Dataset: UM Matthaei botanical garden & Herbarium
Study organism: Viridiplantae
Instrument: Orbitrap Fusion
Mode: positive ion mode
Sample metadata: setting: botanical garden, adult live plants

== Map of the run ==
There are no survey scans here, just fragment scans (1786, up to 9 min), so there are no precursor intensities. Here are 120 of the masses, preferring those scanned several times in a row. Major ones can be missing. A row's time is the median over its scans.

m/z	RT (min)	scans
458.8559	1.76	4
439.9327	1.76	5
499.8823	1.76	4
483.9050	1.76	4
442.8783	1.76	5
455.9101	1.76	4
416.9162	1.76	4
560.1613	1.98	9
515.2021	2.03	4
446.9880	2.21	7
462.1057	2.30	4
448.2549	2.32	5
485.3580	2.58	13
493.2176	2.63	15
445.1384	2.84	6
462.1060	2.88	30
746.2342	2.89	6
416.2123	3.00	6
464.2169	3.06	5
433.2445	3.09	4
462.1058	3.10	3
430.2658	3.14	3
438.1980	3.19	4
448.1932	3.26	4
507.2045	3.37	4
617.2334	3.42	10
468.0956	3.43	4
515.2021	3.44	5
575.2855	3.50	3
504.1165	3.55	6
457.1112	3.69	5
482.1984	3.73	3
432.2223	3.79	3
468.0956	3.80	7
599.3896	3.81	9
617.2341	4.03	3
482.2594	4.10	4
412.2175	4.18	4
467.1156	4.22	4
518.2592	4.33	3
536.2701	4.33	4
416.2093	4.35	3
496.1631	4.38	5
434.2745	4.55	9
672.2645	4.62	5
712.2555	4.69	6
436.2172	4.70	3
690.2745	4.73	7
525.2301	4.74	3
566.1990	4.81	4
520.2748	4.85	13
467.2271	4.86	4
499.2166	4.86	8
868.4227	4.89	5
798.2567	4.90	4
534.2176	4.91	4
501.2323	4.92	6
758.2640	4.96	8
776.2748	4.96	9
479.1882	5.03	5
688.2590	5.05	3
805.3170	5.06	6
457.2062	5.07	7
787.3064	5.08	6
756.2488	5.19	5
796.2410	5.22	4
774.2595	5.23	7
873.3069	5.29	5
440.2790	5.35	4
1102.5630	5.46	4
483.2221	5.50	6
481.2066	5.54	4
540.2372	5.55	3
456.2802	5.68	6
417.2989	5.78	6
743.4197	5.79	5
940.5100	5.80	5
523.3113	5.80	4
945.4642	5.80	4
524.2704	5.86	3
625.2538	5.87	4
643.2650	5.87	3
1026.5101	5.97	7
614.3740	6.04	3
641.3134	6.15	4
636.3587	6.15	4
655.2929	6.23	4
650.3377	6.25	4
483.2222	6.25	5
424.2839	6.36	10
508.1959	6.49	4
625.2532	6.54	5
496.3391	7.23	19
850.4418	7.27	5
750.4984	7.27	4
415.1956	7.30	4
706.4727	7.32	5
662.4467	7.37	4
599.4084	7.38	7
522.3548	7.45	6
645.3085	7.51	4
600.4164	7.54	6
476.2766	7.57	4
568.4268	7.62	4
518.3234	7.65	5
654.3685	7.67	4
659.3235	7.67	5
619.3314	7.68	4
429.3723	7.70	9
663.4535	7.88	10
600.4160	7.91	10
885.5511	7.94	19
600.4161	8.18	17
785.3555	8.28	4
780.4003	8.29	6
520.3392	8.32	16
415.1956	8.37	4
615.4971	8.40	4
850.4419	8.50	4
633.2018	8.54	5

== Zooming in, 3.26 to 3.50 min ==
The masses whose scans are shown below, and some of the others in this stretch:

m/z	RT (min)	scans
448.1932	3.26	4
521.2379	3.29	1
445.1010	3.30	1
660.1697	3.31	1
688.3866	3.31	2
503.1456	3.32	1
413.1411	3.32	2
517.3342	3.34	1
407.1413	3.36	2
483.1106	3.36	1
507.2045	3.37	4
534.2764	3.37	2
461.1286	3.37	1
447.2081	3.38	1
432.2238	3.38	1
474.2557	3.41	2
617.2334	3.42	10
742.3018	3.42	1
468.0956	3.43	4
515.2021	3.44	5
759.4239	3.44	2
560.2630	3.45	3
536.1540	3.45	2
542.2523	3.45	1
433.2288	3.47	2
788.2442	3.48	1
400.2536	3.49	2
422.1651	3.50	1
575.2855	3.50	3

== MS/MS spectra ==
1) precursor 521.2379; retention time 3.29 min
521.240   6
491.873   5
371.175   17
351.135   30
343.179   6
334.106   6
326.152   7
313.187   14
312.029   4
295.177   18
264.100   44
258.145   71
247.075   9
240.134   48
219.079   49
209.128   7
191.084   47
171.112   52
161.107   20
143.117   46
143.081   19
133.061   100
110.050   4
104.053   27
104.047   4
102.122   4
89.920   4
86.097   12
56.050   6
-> Tentative composition C20H37N6O8S+.
Assigned peaks: 56.050: C3H6N+; 86.097: C5H12N+; 104.053: C4H10NS+; 133.061: C4H9N2O3+; 143.081: C6H11N2O2+; 143.117: C7H15N2O+; 161.107: C10H13N2+; 171.112: C8H15N2O2+; 191.084: C7H15N2O2S+; 240.134: C11H18N3O3+; 258.145: C11H20N3O4+; 295.177: C14H23N4O3+; 313.187: C14H25N4O4+; 326.152: C15H24N3O3S+; 343.179: C14H31O7S+; 371.175: C16H27N4O4S+; 521.240: precursor

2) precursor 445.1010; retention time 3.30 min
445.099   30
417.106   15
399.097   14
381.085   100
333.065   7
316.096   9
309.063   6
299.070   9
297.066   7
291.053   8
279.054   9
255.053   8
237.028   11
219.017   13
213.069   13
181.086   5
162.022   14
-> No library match. Ranked ion formulas (unconfirmed): C16H21N4O9S+, score 0.10. Mass differences fit CO to 417.106, CH2O2 to 399.097, CH2O2 + H2O to 381.085.

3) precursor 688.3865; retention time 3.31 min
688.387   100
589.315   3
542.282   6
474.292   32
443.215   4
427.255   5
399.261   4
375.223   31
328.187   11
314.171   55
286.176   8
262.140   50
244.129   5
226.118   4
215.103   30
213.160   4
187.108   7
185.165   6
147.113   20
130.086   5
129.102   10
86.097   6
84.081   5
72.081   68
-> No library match. Formula: undetermined. Low-mass fragments fit 147.113 C6H15N2O2+, 130.086 C6H12NO2+, 129.102 C6H13N2O+, 86.097 C5H12N+, 84.081 C5H10N+.

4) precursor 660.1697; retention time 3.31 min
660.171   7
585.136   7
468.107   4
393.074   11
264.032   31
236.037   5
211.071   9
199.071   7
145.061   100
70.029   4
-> Tentative composition C26H34N3O15S+.
Assigned peaks: 70.029: C3H4NO+; 145.061: C5H9N2O3+; 199.071: C8H11N2O4+; 211.071: C9H11N2O4+; 236.037: C11H10NO3S+; 264.032: C12H10NO4S+; 393.074: C17H17N2O7S+; 468.107: C19H22N3O9S+; 660.171: precursor
Possible structures for C26H33N3O15S [M+H]+ (probability): 6% NC(CCC(=O)NC(CSc1c(C=CC(=O)OC2CC(O)(C(=O)O)CC(O)C2O)ccc(O)c1O)C(=O)NCC(=O)O)C(=O)O (in silico); 4% NC(CCC(=O)NC(CSc1cc(C=CC(=O)OC2CC(O)(C(=O)O)CC(O)C2O)cc(O)c1O)C(=O)NCC(=O)O)C(=O)O (in silico); 90% other

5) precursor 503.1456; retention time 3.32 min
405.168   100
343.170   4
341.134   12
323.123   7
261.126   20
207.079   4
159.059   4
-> C17H32N2O11PS+; most likely C17H31N2O11PS as [M+H]+. No structure assigned.
Assigned peaks: 159.059: C6H11N2OS+; 261.126: C11H21N2O3S+; 323.123: C15H19N2O6+; 341.134: C15H21N2O7+; 405.168: C17H29N2O7S+

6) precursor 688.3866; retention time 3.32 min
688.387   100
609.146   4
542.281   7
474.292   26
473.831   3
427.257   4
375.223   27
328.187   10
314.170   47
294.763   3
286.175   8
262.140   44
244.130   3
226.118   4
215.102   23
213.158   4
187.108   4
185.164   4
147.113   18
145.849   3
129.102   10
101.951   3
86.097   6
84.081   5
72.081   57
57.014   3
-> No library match. Formula: undetermined. Low-mass fragments fit 147.113 C6H15N2O2+, 129.102 C6H13N2O+, 84.081 C5H10N+.

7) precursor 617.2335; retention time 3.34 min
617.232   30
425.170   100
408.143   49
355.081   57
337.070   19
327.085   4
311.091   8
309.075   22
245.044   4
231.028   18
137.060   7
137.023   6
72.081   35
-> Tentative composition C30H37N2O12+.
Assigned peaks: 72.081: C4H10N+; 137.023: C7H5O3+; 137.060: C8H9O2+; 231.028: C12H7O5+; 245.044: C13H9O5+; 309.075: C18H13O5+; 311.091: C18H15O5+; 337.070: C19H13O6+; 355.081: C19H15O7+; 408.143: C23H22NO6+; 425.170: C23H25N2O6+; 617.232: precursor
Possible structures for C30H36N2O12 [M+H]+ (probability): 19% COc1cc(C2Oc3c(O)cc(C=CC(=O)OC4CC(O)(C(=O)O)CC(O)C4O)cc3C2C(=O)NCCCCN)ccc1O (in silico); 81% other

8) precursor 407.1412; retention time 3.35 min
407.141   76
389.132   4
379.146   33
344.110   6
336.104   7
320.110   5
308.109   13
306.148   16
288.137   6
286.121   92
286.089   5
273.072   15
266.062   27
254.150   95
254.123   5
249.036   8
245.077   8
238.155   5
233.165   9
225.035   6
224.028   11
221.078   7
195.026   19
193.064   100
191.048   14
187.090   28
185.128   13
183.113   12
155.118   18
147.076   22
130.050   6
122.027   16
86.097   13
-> C15H27N4O5S2+; most likely C15H26N4O5S2 as [M+H]+. No structure assigned.
Assigned peaks: 86.097: C5H12N+; 122.027: C3H8NO2S+; 130.050: C5H8NO3+; 147.076: C5H11N2O3+; 155.118: C8H15N2O+; 183.113: C9H15N2O2+; 185.128: C9H17N2O2+; 187.090: C8H15N2OS+; 191.048: C6H11N2O3S+; 221.078: C8H17N2OS2+; 233.165: C14H21N2O+; 238.155: C12H20N3O2+; 245.077: C10H17N2OS2+; 249.036: C8H13N2O3S2+; 254.150: C12H20N3O3+; 266.062: C8H16N3O3S2+; 273.072: C11H17N2O2S2+; 286.089: C8H20N3O4S2+; 286.121: C12H20N3O3S+; 288.137: C12H22N3O3S+; 306.148: C12H24N3O4S+; 308.109: C11H22N3O3S2+; 320.110: C12H22N3O3S2+; 336.104: C12H22N3O4S2+; 344.110: C14H22N3O3S2+; 379.146: C14H27N4O4S2+; 389.132: C15H25N4O4S2+; 407.141: precursor

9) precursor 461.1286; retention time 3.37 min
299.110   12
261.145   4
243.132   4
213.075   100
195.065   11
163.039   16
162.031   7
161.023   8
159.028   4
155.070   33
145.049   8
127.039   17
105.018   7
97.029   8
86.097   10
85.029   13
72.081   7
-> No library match. Formula: undetermined. Low-mass fragments fit 155.070 C8H11O3+, 145.049 C6H9O4+, 127.039 C6H7O3+, 105.018 C3H5O4+, 97.029 C5H5O2+, 86.097 C5H12N+.

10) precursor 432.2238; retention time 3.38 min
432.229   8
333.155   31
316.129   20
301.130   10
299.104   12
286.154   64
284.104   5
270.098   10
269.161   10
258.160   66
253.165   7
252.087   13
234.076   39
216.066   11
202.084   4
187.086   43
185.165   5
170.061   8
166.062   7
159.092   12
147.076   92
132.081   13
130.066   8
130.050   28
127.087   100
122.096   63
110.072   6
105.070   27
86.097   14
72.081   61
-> Tentative composition C21H30N5O5+.
Assigned peaks: 72.081: C4H10N+; 86.097: C5H12N+; 105.070: C8H9+; 110.072: C5H8N3+; 122.096: C8H12N+; 127.087: C6H11N2O+; 130.050: C5H8NO3+; 130.066: C9H8N+; 132.081: C9H10N+; 147.076: C5H11N2O3+; 159.092: C10H11N2+; 166.062: C7H8N3O2+; 170.061: C11H8NO+; 185.165: C10H21N2O+; 187.086: C11H11N2O+; 216.066: C12H10NO3+; 234.076: C12H12NO4+; 252.087: C12H14NO5+; 253.165: C12H21N4O2+; 258.160: C15H20N3O+; 269.161: C12H21N4O3+; 270.098: C13H12N5O2+; 284.104: C15H14N3O3+; 286.154: C16H20N3O2+; 301.130: C15H17N4O3+; 316.129: C16H18N3O4+; 333.155: C16H21N4O4+

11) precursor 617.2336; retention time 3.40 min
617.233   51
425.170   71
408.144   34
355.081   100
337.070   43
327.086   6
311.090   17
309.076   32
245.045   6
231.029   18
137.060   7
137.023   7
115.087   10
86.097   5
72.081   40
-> Tentative composition C30H37N2O12+.
Assigned peaks: 72.081: C4H10N+; 86.097: C5H12N+; 115.087: C5H11N2O+; 137.023: C7H5O3+; 137.060: C8H9O2+; 231.029: C12H7O5+; 245.045: C13H9O5+; 309.076: C18H13O5+; 311.090: C18H15O5+; 327.086: C18H15O6+; 337.070: C19H13O6+; 355.081: C19H15O7+; 408.144: C23H22NO6+; 425.170: C23H25N2O6+; 617.233: precursor
Possible structures for C30H36N2O12 [M+H]+ (probability): 19% COc1cc(C2Oc3c(O)cc(C=CC(=O)OC4CC(O)(C(=O)O)CC(O)C4O)cc3C2C(=O)NCCCCN)ccc1O (in silico); 81% other

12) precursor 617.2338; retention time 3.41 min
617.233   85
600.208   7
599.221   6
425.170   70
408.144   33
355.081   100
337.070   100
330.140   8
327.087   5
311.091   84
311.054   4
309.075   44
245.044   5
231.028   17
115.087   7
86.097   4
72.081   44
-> Tentative composition C30H37N2O12+.
Assigned peaks: 72.081: C4H10N+; 86.097: C5H12N+; 115.087: C5H11N2O+; 231.028: C12H7O5+; 245.044: C13H9O5+; 309.075: C18H13O5+; 311.054: C17H11O6+; 311.091: C18H15O5+; 327.087: C18H15O6+; 330.140: C11H24NO10+; 337.070: C19H13O6+; 355.081: C19H15O7+; 408.144: C23H22NO6+; 425.170: C23H25N2O6+; 600.208: C30H34NO12+; 617.233: precursor
Possible structures for C30H36N2O12 [M+H]+ (probability): 19% COc1cc(C2Oc3c(O)cc(C=CC(=O)OC4CC(O)(C(=O)O)CC(O)C4O)cc3C2C(=O)NCCCCN)ccc1O (in silico); 81% other

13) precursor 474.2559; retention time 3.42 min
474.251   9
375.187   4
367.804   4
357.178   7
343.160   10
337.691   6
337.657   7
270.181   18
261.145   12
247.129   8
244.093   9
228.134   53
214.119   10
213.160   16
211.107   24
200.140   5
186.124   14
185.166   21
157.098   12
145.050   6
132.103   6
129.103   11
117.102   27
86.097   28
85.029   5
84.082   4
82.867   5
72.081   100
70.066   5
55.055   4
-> C20H36N5O8+; most likely C20H35N5O8 as [M+H]+. No structure assigned. This scan alone may not settle the call.
Assigned peaks: 70.066: C4H8N+; 72.081: C4H10N+; 84.082: C5H10N+; 85.029: C4H5O2+; 86.097: C5H12N+; 117.102: C5H13N2O+; 129.103: C6H13N2O+; 132.103: C6H14NO2+; 157.098: C7H13N2O2+; 185.166: C10H21N2O+; 186.124: C8H16N3O2+; 211.107: C10H15N2O3+; 213.160: C11H21N2O2+; 214.119: C9H16N3O3+; 228.134: C10H18N3O3+; 244.093: C9H14N3O5+; 247.129: C10H19N2O5+; 261.145: C11H21N2O5+; 270.181: C13H24N3O3+; 357.178: C15H25N4O6+; 375.187: C15H27N4O7+; 474.251: precursor
Possible structures for C20H35N5O8 [M+H]+ (probability): 13% CC(C)C(N)C(=O)NC(CCC(N)=O)C(=O)NC(CCC(=O)O)C(=O)NC(C(=O)O)C(C)C (in silico); 5% CC(C)C(N)C(=O)NC(CCC(=O)O)C(=O)NC(CCC(N)=O)C(=O)NC(C(=O)O)C(C)C; 82% other

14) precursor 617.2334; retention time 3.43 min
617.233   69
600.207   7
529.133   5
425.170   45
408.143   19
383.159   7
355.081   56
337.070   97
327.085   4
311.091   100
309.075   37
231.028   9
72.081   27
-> Tentative composition C30H37N2O12+.
Assigned peaks: 72.081: C4H10N+; 231.028: C12H7O5+; 309.075: C18H13O5+; 311.091: C18H15O5+; 337.070: C19H13O6+; 355.081: C19H15O7+; 383.159: C21H23N2O5+; 408.143: C23H22NO6+; 425.170: C23H25N2O6+; 529.133: C26H25O12+; 600.207: C30H34NO12+; 617.233: precursor
Possible structures for C30H36N2O12 [M+H]+ (probability): 19% COc1cc(C2Oc3c(O)cc(C=CC(=O)OC4CC(O)(C(=O)O)CC(O)C4O)cc3C2C(=O)NCCCCN)ccc1O (in silico); 81% other

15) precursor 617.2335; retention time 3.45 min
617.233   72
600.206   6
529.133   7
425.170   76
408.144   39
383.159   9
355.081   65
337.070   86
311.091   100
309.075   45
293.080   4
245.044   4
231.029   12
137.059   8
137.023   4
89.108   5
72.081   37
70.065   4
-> Tentative composition C30H37N2O12+.
Assigned peaks: 70.065: C4H8N+; 72.081: C4H10N+; 89.108: C4H13N2+; 137.023: C7H5O3+; 137.059: C8H9O2+; 231.029: C12H7O5+; 245.044: C13H9O5+; 293.080: C18H13O4+; 309.075: C18H13O5+; 311.091: C18H15O5+; 337.070: C19H13O6+; 355.081: C19H15O7+; 383.159: C21H23N2O5+; 408.144: C23H22NO6+; 425.170: C23H25N2O6+; 529.133: C26H25O12+; 600.206: C30H34NO12+; 617.233: precursor
Possible structures for C30H36N2O12 [M+H]+ (probability): 19% COc1cc(C2Oc3c(O)cc(C=CC(=O)OC4CC(O)(C(=O)O)CC(O)C4O)cc3C2C(=O)NCCCCN)ccc1O (in silico); 81% other

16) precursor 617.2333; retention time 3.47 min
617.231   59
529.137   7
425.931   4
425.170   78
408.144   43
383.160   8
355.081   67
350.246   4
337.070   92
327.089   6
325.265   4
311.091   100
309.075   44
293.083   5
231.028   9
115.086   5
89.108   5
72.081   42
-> Tentative composition C30H37N2O12+.
Assigned peaks: 72.081: C4H10N+; 89.108: C4H13N2+; 115.086: C5H11N2O+; 231.028: C12H7O5+; 293.083: C6H17N2O11+; 309.075: C18H13O5+; 311.091: C18H15O5+; 337.070: C19H13O6+; 355.081: C19H15O7+; 383.160: C21H23N2O5+; 408.144: C23H22NO6+; 425.170: C23H25N2O6+; 617.231: precursor
Possible structures for C30H36N2O12 [M+H]+ (probability): 19% COc1cc(C2Oc3c(O)cc(C=CC(=O)OC4CC(O)(C(=O)O)CC(O)C4O)cc3C2C(=O)NCCCCN)ccc1O (in silico); 81% other

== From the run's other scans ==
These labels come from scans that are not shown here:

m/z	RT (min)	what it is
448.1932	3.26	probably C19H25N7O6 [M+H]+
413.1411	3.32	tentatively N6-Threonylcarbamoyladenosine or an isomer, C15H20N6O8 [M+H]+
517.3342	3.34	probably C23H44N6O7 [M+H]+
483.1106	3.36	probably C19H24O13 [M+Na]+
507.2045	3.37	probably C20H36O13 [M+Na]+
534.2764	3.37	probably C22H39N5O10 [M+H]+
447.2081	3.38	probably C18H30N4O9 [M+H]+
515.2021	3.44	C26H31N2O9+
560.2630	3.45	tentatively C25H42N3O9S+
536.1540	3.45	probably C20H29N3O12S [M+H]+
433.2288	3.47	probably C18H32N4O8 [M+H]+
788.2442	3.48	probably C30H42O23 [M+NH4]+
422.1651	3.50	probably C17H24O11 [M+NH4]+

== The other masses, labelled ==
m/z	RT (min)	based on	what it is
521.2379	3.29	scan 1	tentatively C20H37N6O8S+
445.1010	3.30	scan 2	no label
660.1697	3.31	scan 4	tentatively C26H34N3O15S+
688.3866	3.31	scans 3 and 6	no label
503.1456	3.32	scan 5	probably C17H31N2O11PS [M+H]+
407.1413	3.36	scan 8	probably C15H26N4O5S2 [M+H]+
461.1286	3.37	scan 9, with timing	probably [M+H]+ of the molecule that gives 483.1106 (C19H24O13)
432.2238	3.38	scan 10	tentatively C21H30N5O5+
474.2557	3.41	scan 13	probably C20H35N5O8 [M+H]+
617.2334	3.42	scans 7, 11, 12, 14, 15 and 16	tentatively C30H37N2O12+
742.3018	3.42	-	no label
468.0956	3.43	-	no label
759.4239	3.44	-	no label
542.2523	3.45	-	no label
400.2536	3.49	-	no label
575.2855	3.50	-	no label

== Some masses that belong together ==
- At 3.36 min, 2 masses probably come from one molecule, C19H24O13: 483.1106 [M+Na]+ and 461.1286 [M+H]+.